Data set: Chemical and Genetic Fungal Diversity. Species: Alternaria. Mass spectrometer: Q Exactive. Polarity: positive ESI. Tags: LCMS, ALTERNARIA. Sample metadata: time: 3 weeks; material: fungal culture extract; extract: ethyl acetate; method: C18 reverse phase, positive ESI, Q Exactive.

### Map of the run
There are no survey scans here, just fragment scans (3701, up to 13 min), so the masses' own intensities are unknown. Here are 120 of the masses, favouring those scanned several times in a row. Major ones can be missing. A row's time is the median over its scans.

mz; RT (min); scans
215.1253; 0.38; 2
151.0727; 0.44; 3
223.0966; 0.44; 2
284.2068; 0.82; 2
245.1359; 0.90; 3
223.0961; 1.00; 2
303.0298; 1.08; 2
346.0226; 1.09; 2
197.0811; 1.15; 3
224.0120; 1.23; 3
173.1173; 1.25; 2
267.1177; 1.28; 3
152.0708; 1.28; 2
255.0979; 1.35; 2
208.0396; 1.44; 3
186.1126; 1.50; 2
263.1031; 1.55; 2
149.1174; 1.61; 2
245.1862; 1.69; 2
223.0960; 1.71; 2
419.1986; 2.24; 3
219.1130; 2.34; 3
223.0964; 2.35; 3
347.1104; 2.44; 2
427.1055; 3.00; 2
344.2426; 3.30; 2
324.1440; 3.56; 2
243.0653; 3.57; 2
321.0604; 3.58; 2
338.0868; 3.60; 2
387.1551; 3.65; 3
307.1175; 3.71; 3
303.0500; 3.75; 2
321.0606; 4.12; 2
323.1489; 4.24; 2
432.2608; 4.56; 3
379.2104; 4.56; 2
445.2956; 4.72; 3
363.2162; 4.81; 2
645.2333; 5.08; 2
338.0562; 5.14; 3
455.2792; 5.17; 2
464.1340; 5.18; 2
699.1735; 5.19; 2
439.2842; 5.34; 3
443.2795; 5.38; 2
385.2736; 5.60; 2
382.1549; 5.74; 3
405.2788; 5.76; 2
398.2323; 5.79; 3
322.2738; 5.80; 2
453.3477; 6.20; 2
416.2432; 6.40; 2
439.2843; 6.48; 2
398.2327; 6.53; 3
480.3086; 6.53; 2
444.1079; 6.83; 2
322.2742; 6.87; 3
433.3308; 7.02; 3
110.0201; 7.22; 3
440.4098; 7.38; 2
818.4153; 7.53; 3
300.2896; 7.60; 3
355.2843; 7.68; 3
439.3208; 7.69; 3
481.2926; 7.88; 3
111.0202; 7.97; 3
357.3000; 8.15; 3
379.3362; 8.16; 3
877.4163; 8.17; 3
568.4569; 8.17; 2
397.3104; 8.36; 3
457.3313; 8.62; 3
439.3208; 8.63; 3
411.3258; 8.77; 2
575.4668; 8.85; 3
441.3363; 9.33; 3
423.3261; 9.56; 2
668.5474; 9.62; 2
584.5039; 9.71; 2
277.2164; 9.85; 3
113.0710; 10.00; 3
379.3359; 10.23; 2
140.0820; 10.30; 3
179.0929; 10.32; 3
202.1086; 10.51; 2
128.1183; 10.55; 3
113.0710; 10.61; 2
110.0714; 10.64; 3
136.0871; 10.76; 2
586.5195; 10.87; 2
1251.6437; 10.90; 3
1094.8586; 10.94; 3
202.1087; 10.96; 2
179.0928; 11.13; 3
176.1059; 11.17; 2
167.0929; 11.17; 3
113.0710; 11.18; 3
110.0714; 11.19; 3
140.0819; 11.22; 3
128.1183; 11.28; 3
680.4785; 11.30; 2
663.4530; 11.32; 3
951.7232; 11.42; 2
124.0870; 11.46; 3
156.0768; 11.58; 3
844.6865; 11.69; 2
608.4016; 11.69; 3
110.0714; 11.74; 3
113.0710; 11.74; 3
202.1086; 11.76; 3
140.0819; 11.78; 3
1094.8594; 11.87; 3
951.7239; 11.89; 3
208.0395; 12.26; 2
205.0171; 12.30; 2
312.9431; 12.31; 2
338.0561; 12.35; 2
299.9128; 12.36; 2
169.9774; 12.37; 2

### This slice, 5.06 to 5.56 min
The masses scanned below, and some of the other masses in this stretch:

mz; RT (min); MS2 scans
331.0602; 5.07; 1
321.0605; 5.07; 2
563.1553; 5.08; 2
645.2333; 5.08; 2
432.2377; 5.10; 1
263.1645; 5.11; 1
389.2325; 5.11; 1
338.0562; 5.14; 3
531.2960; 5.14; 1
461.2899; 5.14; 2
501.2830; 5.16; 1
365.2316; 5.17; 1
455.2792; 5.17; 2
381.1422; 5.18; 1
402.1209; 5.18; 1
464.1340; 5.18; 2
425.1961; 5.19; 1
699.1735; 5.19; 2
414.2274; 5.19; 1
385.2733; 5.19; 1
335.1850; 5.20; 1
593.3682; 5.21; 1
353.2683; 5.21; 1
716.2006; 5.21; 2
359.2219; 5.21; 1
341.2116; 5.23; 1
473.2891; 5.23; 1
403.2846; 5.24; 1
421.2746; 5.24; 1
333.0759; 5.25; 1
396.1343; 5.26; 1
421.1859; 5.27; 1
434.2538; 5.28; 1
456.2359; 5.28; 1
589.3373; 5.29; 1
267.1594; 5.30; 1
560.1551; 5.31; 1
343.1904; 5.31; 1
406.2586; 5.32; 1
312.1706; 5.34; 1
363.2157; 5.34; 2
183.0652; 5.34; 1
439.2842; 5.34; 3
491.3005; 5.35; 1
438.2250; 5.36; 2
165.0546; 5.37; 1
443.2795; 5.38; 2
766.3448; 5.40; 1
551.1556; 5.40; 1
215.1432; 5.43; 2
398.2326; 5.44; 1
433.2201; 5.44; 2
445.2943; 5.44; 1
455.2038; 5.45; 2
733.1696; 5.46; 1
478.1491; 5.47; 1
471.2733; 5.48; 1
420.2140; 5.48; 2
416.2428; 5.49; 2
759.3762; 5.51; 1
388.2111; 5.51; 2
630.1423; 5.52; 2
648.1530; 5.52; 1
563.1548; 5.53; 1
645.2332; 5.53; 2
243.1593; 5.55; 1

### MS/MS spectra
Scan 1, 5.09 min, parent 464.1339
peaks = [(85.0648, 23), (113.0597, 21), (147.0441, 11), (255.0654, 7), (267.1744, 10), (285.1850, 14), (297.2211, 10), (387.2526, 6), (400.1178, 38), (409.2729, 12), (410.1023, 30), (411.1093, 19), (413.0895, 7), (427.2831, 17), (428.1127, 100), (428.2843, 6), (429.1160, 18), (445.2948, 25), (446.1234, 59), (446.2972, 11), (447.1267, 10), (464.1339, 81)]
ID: Ion C25H22NO8+, likely [M+H]+ of C25H21NO8; structure open.
Peak assignments: 85.0648 C5H9O+; 113.0597 C6H9O2+; 147.0441 C9H7O2+; 255.0654 C15H11O4+; 400.1178 C24H18NO5+ loss of CH2O2 + H2O; 410.1023 C25H16NO5+ loss of 3 H2O; 411.1093 C25H17NO5+•; 428.1127 C25H18NO6+ loss of 2 H2O; 446.1234 C25H20NO7+ loss of H2O; 464.1339 C25H22NO8+ (precursor)
Candidates for C25H21NO8 [M+H]+, with the chance of each: Cc1cc2cc3c(c(O)c2c(=O)[nH]1)-c1c(c(O)c2oc4c(c(=O)c2c1O)C(O)CCC4O)CC3 (in silico) (0.05); COc1c2c(c(O)c3c(=O)c4c(oc13)C(O)CCC4O)-c1c(cc3cc[nH]c(=O)c3c1O)CC2 (in silico) (0.05); something else (0.90)

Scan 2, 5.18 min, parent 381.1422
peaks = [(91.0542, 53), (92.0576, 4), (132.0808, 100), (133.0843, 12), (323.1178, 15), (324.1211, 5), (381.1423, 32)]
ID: [M+H]+ of C24H17N3O2; best candidate, uncertain: Benzomalvin B, CN1C(=O)c2ccccc2-n2c(nc3ccccc3c2=O)C1=Cc1ccccc1. What was isolated is the M+1 isotope of that ion.

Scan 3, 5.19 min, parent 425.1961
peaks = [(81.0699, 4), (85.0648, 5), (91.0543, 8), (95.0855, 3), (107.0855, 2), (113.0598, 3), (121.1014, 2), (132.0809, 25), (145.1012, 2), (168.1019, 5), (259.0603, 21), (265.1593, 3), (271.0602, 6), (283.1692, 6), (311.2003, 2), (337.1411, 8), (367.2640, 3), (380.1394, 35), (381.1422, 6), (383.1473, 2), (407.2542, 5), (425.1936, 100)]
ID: Tentative composition C25H29O6+. Another ion of the same compound would help confirm this.

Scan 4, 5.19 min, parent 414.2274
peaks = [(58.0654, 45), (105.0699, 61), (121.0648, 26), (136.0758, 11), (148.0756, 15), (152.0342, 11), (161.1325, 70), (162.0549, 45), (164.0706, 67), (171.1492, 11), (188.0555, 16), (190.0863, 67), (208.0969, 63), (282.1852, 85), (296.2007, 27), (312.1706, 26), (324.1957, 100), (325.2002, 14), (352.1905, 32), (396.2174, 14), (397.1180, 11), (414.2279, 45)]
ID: Ion C24H32NO5+, likely [M+H]+ of C24H31NO5; structure open.
Peak assignments: 58.0654 C3H8N+; 105.0699 C8H9+; 121.0648 C8H9O+; 136.0758 C8H10NO+; 148.0756 C9H10NO+; 152.0342 C7H6NO3+; 161.1325 C12H17+; 162.0549 C9H8NO2+; 164.0706 C9H10NO2+; 188.0555 C7H10NO5+; 190.0863 C11H12NO2+; 208.0969 C11H14NO3+; 282.1852 C19H24NO+; 296.2007 C20H26NO+; 324.1957 C21H26NO2+ loss of C3H6O3; 352.1905 C22H26NO3+ loss of C2H6O2; 396.2174 C24H30NO4+ loss of H2O; 414.2279 C24H32NO5+ (precursor)

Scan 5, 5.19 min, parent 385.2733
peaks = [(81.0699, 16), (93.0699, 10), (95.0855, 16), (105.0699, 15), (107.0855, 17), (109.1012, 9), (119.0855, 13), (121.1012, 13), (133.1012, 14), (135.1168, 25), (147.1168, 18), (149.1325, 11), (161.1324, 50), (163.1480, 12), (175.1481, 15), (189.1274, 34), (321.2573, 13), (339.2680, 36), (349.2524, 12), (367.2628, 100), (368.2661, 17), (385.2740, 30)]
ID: Ion formula C25H37O3+; adduct and structure open. Likely class: Steroids and steroid derivatives.
Peak assignments: 81.0699 C6H9+; 93.0699 C7H9+; 95.0855 C7H11+; 105.0699 C8H9+; 107.0855 C8H11+; 109.1012 C8H13+; 119.0855 C9H11+; 133.1012 C10H13+; 135.1168 C10H15+; 147.1168 C11H15+; 149.1325 C11H17+; 161.1324 C12H17+; 163.1480 C12H19+; 175.1481 C13H19+; 189.1274 C13H17O+; 321.2573 C24H33+ loss of CH2O2 + H2O; 339.2680 C24H35O+ loss of CH2O2; 349.2524 C25H33O+ loss of 2 H2O; 367.2628 C25H35O2+ loss of H2O; 385.2740 C25H37O3+ (precursor)

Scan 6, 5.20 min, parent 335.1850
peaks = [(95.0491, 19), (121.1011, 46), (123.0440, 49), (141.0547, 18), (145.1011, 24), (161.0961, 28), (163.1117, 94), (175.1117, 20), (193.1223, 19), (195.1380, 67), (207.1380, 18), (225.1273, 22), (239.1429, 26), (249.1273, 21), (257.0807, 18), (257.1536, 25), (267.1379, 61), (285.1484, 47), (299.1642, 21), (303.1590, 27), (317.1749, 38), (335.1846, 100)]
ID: Ion formula C19H27O5+; adduct and structure open.
Peak assignments: 95.0491 C6H7O+; 123.0440 C7H7O2+; 141.0547 C7H9O3+; 145.1011 C11H13+; 161.0961 C11H13O+; 163.1117 C11H15O+; 175.1117 C12H15O+; 193.1223 C12H17O2+; 195.1380 C12H19O2+; 207.1380 C13H19O2+; 225.1273 C16H17O+; 239.1429 C17H19O+; 249.1273 C18H17O+; 257.1536 C17H21O2+ loss of C2H6O3; 267.1379 C18H19O2+; 285.1484 C18H21O3+; 299.1642 C19H23O3+ loss of 2 H2O; 303.1590 C18H23O4+ loss of CH4O; 317.1749 C19H25O4+ loss of H2O; 335.1846 C19H27O5+ (precursor)

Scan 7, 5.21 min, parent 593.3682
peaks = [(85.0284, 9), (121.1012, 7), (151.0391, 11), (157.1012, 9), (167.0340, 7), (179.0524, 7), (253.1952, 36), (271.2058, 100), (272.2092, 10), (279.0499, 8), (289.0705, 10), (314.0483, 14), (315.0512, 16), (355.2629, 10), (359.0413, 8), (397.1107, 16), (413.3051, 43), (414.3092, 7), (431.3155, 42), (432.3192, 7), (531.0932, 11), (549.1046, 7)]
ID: Ion C33H53O9+, likely [M+H]+ of C33H52O9; structure open. Likely class: Steroids and steroid derivatives.
Peak assignments: 85.0284 C4H5O2+; 151.0391 C8H7O3+; 157.1012 C12H13+; 167.0340 C8H7O4+; 253.1952 C19H25+; 271.2058 C19H27O+; 279.0499 C13H11O7+; 289.0705 C15H13O6+; 355.2629 C24H35O2+; 413.3051 C27H41O3+; 431.3155 C27H43O4+

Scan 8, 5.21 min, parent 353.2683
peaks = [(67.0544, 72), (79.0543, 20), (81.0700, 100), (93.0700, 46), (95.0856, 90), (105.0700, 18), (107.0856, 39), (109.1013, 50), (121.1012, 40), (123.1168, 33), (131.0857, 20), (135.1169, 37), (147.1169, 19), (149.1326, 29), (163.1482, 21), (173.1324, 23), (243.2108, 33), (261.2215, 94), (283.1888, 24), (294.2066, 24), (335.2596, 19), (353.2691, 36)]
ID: Lipid MG 18:3 (C21H36O4, [M+H]+); chains and positions are not fixed.
Peak assignments: 67.0544 C5H7+; 79.0543 C6H7+; 81.0700 C6H9+; 93.0700 C7H9+; 95.0856 C7H11+; 105.0700 C8H9+; 107.0856 C8H11+; 109.1013 C8H13+; 123.1168 C9H15+; 131.0857 C10H11+; 135.1169 C10H15+; 147.1169 C11H15+; 149.1326 C11H17+; 163.1482 C12H19+; 173.1324 C13H17+; 243.2108 C18H27+; 261.2215 C18H29O+ loss of C3H8O3; 353.2691 C21H37O4+ (precursor)

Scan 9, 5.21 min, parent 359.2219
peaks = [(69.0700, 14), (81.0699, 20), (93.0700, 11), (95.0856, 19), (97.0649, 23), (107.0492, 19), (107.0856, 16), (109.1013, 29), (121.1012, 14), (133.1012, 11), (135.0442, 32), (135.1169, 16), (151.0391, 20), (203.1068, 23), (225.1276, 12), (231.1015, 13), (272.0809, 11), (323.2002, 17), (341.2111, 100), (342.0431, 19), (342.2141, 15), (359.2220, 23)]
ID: Ion formula C22H31O4+; adduct and structure open.
Peak assignments: 69.0700 C5H9+; 81.0699 C6H9+; 93.0700 C7H9+; 95.0856 C7H11+; 97.0649 C6H9O+; 107.0492 C7H7O+; 107.0856 C8H11+; 109.1013 C8H13+; 133.1012 C10H13+; 135.0442 C8H7O2+; 135.1169 C10H15+; 151.0391 C8H7O3+; 203.1068 C13H15O2+; 225.1276 C16H17O+; 231.1015 C14H15O3+; 323.2002 C22H27O2+ loss of 2 H2O; 341.2111 C22H29O3+ loss of H2O; 359.2220 C22H31O4+ (precursor)

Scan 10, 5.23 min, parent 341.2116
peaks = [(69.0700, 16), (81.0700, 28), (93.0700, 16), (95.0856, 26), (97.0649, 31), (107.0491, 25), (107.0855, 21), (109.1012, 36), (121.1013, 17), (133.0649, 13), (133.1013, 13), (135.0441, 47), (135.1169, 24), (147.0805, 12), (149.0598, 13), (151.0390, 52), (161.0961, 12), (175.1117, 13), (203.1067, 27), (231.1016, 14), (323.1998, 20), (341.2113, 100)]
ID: Ion formula C22H29O3+; adduct and structure open.
Peak assignments: 69.0700 C5H9+; 81.0700 C6H9+; 93.0700 C7H9+; 95.0856 C7H11+; 97.0649 C6H9O+; 107.0491 C7H7O+; 107.0855 C8H11+; 109.1012 C8H13+; 133.0649 C9H9O+; 133.1013 C10H13+; 135.0441 C8H7O2+; 135.1169 C10H15+; 147.0805 C10H11O+; 149.0598 C9H9O2+; 151.0390 C8H7O3+; 161.0961 C11H13O+; 175.1117 C12H15O+; 203.1067 C13H15O2+; 231.1016 C14H15O3+; 323.1998 C22H27O2+ loss of H2O; 341.2113 C22H29O3+ (precursor)

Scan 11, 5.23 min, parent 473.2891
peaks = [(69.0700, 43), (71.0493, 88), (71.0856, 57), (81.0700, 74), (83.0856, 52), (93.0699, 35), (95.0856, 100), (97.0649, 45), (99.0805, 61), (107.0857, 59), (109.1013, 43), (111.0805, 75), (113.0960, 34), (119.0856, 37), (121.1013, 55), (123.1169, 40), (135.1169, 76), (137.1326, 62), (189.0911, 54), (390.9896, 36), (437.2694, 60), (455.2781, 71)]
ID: Ion formula C28H41O6+; adduct and structure open.
Peak assignments: 69.0700 C5H9+; 71.0493 C4H7O+; 71.0856 C5H11+; 81.0700 C6H9+; 83.0856 C6H11+; 93.0699 C7H9+; 95.0856 C7H11+; 97.0649 C6H9O+; 99.0805 C6H11O+; 107.0857 C8H11+; 109.1013 C8H13+; 111.0805 C7H11O+; 113.0960 C7H13O+; 119.0856 C9H11+; 123.1169 C9H15+; 135.1169 C10H15+; 137.1326 C10H17+; 189.0911 C12H13O2+; 437.2694 C28H37O4+ loss of 2 H2O; 455.2781 C28H39O5+ loss of H2O

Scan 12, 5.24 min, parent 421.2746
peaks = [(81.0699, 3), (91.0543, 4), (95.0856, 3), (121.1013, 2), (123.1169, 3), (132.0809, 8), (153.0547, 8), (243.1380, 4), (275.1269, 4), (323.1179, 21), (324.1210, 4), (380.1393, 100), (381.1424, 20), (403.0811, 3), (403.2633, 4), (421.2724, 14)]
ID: Tentative composition C28H37O3+. A better scan would help confirm this. Some main peaks are unassigned, so the spectrum may be mixed.

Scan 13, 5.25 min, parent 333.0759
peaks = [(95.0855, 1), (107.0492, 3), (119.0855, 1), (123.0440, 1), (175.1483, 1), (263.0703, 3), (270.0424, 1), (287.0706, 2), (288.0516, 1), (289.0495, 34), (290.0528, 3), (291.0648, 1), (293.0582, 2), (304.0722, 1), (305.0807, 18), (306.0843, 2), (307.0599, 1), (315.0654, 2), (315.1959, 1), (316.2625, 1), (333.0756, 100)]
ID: Ion formula C20H13O5+; adduct and structure open.
Peak assignments: 263.0703 C17H11O3+ loss of C3H2O2; 287.0706 C19H11O3+ loss of CH2O2; 305.0807 C19H13O4+ loss of CO; 315.0654 C20H11O4+ loss of H2O; 333.0756 C20H13O5+ (precursor)

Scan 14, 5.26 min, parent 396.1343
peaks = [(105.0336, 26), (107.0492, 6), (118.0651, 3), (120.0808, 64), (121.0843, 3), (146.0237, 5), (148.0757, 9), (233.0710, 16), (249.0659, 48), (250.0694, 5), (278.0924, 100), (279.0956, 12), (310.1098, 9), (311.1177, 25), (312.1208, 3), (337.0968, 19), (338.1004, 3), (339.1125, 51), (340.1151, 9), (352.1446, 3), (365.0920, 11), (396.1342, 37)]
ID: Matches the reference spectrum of 6'-methyl-3-phenylspiro[oxirane-2,7'-quinazolino[3,2-a][1,4]benzodiazepine]-5',13'-dione. Formula C24H17N3O3, ion [M+H]+, structure CN1C(=O)c2ccccc2-n2c(nc3ccccc3c2=O)C12OC2c1ccccc1. Compound class: Pyrimidodiazepines.
Peak assignments: 105.0336 C7H5O+ benzoyl; 107.0492 C7H7O+; 118.0651 C8H8N+; 120.0808 C8H10N+; 148.0757 C9H10NO+; 233.0710 C15H9N2O+; 249.0659 C15H9N2O2+; 278.0924 C16H12N3O2+; 311.1177 C21H15N2O+ loss of C3H3NO2; 337.0968 C22H13N2O2+ loss of C2H5NO; 339.1125 C22H15N2O2+ loss of C2H3NO; 365.0920 C23H13N2O3+ loss of CH5N; 396.1342 C24H18N3O3+ (precursor)

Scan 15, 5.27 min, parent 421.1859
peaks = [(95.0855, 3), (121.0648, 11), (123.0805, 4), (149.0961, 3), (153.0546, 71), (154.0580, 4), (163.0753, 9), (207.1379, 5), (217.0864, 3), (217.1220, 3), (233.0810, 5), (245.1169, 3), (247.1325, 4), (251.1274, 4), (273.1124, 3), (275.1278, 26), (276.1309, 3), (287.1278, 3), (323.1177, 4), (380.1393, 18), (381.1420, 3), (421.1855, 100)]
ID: Ion C22H29O8+, likely [M+H]+ of C22H28O8; structure open.
Peak assignments: 95.0855 C7H11+; 121.0648 C8H9O+; 123.0805 C8H11O+; 149.0961 C10H13O+; 153.0546 C8H9O3+; 163.0753 C10H11O2+; 207.1379 C13H19O2+; 217.1220 C14H17O2+; 233.0810 C13H13O4+; 245.1169 C15H17O3+; 247.1325 C15H19O3+; 251.1274 C14H19O4+; 273.1124 C16H17O4+; 275.1278 C16H19O4+; 287.1278 C17H19O4+; 421.1855 C22H29O8+ (precursor)
Candidates for C22H28O8 [M+H]+, with the chance of each: Emerone A, Cc1oc(=O)c2c(c1C)OC1(C)C(O)C(=O)C3(O)C(C)(C)C(=O)CC3(O)C(C)C1C2 (0.14); Aspertetranone C, Cc1oc(=O)c2c(c1C)OC1(C)C(C2)C(C)C2(O)CC(=O)C(C)(C)C(=O)C2(O)C1O (0.09); something else (0.77)

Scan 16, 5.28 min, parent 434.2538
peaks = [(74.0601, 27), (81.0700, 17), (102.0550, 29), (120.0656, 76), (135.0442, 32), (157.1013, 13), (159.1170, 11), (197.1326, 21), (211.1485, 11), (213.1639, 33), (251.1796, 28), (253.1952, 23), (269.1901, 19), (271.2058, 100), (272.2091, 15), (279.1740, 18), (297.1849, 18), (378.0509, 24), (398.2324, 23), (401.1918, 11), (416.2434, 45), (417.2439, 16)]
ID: Ion C24H36NO6+, likely [M+H]+ of C24H35NO6; structure open.
Peak assignments: 74.0601 C3H8NO+; 81.0700 C6H9+; 102.0550 C4H8NO2+; 120.0656 C4H10NO3+; 135.0442 C8H7O2+; 157.1013 C12H13+; 159.1170 C12H15+; 197.1326 C15H17+; 211.1485 C16H19+; 213.1639 C16H21+; 251.1796 C19H23+; 253.1952 C19H25+; 269.1901 C19H25O+; 271.2058 C19H27O+; 297.1849 C20H25O2+; 398.2324 C24H32NO4+ loss of 2 H2O; 416.2434 C24H34NO5+ loss of H2O

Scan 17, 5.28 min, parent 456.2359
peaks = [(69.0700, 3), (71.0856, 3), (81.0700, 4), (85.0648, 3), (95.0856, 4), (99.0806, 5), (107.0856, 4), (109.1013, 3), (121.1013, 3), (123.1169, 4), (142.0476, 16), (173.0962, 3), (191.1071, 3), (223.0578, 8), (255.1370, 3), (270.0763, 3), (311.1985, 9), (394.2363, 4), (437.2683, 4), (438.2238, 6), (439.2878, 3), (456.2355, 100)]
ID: Elutes with scan 16, and the two masses fit one molecule, C24H35NO6, as [M+H]+ there and [M+Na]+ here. That would make the ion C24H35NNaO6+.
Peak assignments: 69.0700 C5H9+; 71.0856 C5H11+; 81.0700 C6H9+; 85.0648 C5H9O+; 95.0856 C7H11+; 99.0806 C6H11O+; 107.0856 C8H11+; 109.1013 C8H13+; 123.1169 C9H15+; 142.0476 C4H9NNaO3+; 173.0962 C12H13O+; 191.1071 C12H15O2+; 223.0578 C9H12NaO5+; 311.1985 C19H28NaO2+; 394.2363 C23H33NNaO3+ loss of CH2O3; 456.2355 C24H35NNaO6+ (precursor)

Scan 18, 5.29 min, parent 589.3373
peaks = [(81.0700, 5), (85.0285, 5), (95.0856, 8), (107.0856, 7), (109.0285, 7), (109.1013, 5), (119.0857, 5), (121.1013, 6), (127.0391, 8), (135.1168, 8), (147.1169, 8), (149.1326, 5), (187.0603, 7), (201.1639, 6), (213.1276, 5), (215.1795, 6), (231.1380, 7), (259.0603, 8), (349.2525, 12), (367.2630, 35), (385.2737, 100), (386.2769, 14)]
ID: Ion C33H49O9+, likely [M+H]+ of C33H48O9; structure open.
Peak assignments: 81.0700 C6H9+; 85.0285 C4H5O2+; 95.0856 C7H11+; 107.0856 C8H11+; 109.0285 C6H5O2+; 109.1013 C8H13+; 119.0857 C9H11+; 127.0391 C6H7O3+; 135.1168 C10H15+; 147.1169 C11H15+; 149.1326 C11H17+; 187.0603 C8H11O5+; 201.1639 C15H21+; 213.1276 C15H17O+; 215.1795 C16H23+; 231.1380 C15H19O2+; 259.0603 C14H11O5+; 349.2525 C25H33O+; 367.2630 C25H35O2+; 385.2737 C25H37O3+

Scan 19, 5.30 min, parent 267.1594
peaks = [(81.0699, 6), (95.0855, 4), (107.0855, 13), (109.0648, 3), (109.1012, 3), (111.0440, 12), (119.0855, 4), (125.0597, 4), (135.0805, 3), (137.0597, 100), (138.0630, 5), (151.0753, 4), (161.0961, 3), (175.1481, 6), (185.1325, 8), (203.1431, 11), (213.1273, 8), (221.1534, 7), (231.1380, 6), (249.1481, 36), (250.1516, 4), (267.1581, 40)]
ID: Ion formula C15H23O4+; adduct and structure open.
Peak assignments: 81.0699 C6H9+; 95.0855 C7H11+; 107.0855 C8H11+; 111.0440 C6H7O2+; 125.0597 C7H9O2+; 137.0597 C8H9O2+; 175.1481 C13H19+ loss of C2H4O4; 185.1325 C14H17+; 203.1431 C14H19O+ loss of CH2O2 + H2O; 213.1273 C15H17O+ loss of 3 H2O; 221.1534 C14H21O2+ loss of CH2O2; 231.1380 C15H19O2+ loss of 2 H2O; 249.1481 C15H21O3+ loss of H2O; 267.1581 C15H23O4+ (precursor)

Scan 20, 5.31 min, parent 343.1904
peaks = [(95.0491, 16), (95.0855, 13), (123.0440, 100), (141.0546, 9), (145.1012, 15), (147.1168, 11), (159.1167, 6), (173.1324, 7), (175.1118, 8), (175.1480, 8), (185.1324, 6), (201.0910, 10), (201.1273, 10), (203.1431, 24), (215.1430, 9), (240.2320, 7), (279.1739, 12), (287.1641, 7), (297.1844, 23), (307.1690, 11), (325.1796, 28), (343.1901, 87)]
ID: Ion formula C21H27O4+; adduct and structure open. Likely class: Prenol lipids.
Peak assignments: 95.0491 C6H7O+; 95.0855 C7H11+; 123.0440 C7H7O2+; 141.0546 C7H9O3+; 145.1012 C11H13+; 147.1168 C11H15+; 159.1167 C12H15+; 173.1324 C13H17+; 175.1118 C12H15O+; 175.1480 C13H19+; 185.1324 C14H17+; 201.0910 C13H13O2+; 201.1273 C14H17O+; 203.1431 C14H19O+; 215.1430 C15H19O+; 279.1739 C20H23O+ loss of CH2O2 + H2O; 287.1641 C18H23O3+ loss of C3H4O; 297.1844 C20H25O2+ loss of CH2O2; 307.1690 C21H23O2+ loss of 2 H2O; 325.1796 C21H25O3+ loss of H2O; 343.1901 C21H27O4+ (precursor)

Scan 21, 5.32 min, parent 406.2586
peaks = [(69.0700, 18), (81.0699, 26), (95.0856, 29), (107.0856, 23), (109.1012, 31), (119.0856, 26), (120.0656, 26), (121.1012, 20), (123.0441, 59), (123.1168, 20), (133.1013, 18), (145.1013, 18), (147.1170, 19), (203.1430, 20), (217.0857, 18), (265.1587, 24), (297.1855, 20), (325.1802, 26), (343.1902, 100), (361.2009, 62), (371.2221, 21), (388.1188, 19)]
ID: Ion formula C23H36NO5+; adduct and structure open. Likely class: Prenol lipids.
Peak assignments: 69.0700 C5H9+; 81.0699 C6H9+; 95.0856 C7H11+; 107.0856 C8H11+; 109.1012 C8H13+; 119.0856 C9H11+; 123.0441 C7H7O2+; 123.1168 C9H15+; 133.1013 C10H13+; 145.1013 C11H13+; 147.1170 C11H15+; 203.1430 C14H19O+; 217.0857 C13H13O3+; 297.1855 C20H25O2+; 325.1802 C21H25O3+; 343.1902 C21H27O4+; 361.2009 C21H29O5+ loss of C2H7N; 371.2221 C23H31O4+ loss of H2O + NH3

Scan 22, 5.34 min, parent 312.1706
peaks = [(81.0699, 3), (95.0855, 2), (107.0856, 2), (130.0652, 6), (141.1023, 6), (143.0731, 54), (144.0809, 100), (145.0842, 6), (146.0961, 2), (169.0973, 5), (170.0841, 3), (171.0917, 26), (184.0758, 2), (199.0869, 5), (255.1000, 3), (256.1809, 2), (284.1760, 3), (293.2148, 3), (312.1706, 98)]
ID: Ion formula C18H22N3O2+; adduct and structure open. Likely class: Indoles and derivatives.
Peak assignments: 130.0652 C9H8N+; 141.1023 C7H13N2O+; 143.0731 C10H9N+•; 144.0809 C10H10N+; 169.0973 C8H13N2O2+; 171.0917 C11H11N2+; 199.0869 C12H11N2O+; 312.1706 C18H22N3O2+ (precursor)

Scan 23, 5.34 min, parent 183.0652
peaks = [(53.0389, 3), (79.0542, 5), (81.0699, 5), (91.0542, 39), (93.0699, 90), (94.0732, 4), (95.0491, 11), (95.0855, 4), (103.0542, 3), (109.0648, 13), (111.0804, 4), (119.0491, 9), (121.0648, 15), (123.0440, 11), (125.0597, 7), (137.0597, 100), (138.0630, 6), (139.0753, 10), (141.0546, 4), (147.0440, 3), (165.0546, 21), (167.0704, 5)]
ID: Ion formula C9H11O4+; adduct and structure open.
Peak assignments: 79.0542 C6H7+; 81.0699 C6H9+; 91.0542 C7H7+ loss of C2H4O4; 93.0699 C7H9+ loss of C2H2O4; 95.0491 C6H7O+ loss of C3H4O3; 109.0648 C7H9O+ loss of C2H2O3; 119.0491 C8H7O+ loss of CH2O2 + H2O; 121.0648 C8H9O+ loss of CH2O3; 123.0440 C7H7O2+ loss of C2H4O2; 125.0597 C7H9O2+ loss of C2H2O2; 137.0597 C8H9O2+ loss of CH2O2; 139.0753 C8H11O2+ loss of CO2; 165.0546 C9H9O3+ loss of H2O

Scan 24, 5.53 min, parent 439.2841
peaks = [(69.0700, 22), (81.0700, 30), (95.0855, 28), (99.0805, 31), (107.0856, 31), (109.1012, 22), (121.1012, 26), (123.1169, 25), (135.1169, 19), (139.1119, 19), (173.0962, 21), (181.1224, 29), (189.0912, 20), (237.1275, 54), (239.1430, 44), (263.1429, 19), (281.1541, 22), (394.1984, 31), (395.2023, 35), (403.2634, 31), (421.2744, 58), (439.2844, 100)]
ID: Ion formula C28H39O4+; adduct and structure open.
Peak assignments: 69.0700 C5H9+; 81.0700 C6H9+; 95.0855 C7H11+; 99.0805 C6H11O+; 107.0856 C8H11+; 109.1012 C8H13+; 123.1169 C9H15+; 135.1169 C10H15+; 139.1119 C9H15O+; 173.0962 C12H13O+; 181.1224 C11H17O2+; 189.0912 C12H13O2+; 237.1275 C17H17O+; 239.1430 C17H19O+; 263.1429 C19H19O+; 281.1541 C19H21O2+; 403.2634 C28H35O2+ loss of 2 H2O; 421.2744 C28H37O3+ loss of H2O; 439.2844 C28H39O4+ (precursor)

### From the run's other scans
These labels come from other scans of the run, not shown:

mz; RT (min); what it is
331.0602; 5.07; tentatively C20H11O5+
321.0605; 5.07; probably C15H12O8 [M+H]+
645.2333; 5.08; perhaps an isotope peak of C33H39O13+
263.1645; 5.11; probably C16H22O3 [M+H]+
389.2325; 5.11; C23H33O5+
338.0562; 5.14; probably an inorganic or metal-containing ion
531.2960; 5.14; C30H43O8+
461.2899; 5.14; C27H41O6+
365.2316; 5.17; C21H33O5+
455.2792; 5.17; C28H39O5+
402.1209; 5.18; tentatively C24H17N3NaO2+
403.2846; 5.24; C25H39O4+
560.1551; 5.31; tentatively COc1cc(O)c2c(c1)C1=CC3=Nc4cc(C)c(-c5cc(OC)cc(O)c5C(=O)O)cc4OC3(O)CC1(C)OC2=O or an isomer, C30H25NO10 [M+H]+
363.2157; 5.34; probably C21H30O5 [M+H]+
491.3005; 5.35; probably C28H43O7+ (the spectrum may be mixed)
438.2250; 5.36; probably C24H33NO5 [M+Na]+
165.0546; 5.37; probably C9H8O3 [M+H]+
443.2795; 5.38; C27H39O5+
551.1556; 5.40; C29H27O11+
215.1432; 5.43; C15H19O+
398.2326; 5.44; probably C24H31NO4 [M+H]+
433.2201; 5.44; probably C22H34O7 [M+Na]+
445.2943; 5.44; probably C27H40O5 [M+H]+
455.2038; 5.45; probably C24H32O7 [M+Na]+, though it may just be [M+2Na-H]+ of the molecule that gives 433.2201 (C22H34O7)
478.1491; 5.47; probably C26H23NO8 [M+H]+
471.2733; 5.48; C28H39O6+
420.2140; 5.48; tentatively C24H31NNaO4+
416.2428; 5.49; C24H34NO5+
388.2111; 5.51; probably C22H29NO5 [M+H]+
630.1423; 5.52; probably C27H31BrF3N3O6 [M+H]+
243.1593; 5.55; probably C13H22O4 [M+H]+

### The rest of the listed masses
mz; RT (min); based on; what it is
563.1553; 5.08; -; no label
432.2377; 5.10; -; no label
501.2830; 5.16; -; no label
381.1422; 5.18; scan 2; perhaps an isotope peak of C24H18N3O2+
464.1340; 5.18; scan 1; probably C25H21NO8 [M+H]+
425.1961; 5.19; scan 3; tentatively C25H29O6+
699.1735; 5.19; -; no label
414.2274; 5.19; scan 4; probably C24H31NO5 [M+H]+
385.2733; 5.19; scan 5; C25H37O3+
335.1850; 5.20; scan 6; C19H27O5+
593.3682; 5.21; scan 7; probably C33H52O9 [M+H]+
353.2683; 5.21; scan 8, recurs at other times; MG 18:3, C21H36O4 [M+H]+ (perhaps background, or a peak's tail)
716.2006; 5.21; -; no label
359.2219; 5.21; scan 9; C22H31O4+
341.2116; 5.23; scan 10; C22H29O3+
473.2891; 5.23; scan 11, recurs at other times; C28H41O6+ (perhaps background, or a peak's tail)
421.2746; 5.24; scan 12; tentatively C28H37O3+ (the spectrum may be mixed)
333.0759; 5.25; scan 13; C20H13O5+
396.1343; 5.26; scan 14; putatively 6'-methyl-3-phenylspiro[oxirane-2,7'-quinazolino[3,2-a][1,4]benzodiazepine]-5',13'-dione, C24H17N3O3 [M+H]+
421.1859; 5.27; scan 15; probably C22H28O8 [M+H]+
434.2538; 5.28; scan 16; probably C24H35NO6 [M+H]+
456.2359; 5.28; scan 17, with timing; probably [M+Na]+ of the molecule that gives 434.2538 (C24H35NO6)
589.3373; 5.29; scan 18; probably C33H48O9 [M+H]+
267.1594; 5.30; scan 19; C15H23O4+
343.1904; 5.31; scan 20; C21H27O4+
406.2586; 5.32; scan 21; C23H36NO5+
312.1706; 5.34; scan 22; C18H22N3O2+
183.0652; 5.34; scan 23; C9H11O4+
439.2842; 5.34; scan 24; C28H39O4+
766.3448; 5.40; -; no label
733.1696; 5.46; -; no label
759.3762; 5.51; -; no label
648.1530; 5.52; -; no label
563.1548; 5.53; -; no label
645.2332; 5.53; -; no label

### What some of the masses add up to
- At 5.28 min, 2 masses probably come from one molecule, C24H35NO6: 434.2538 [M+H]+ and 456.2359 [M+Na]+.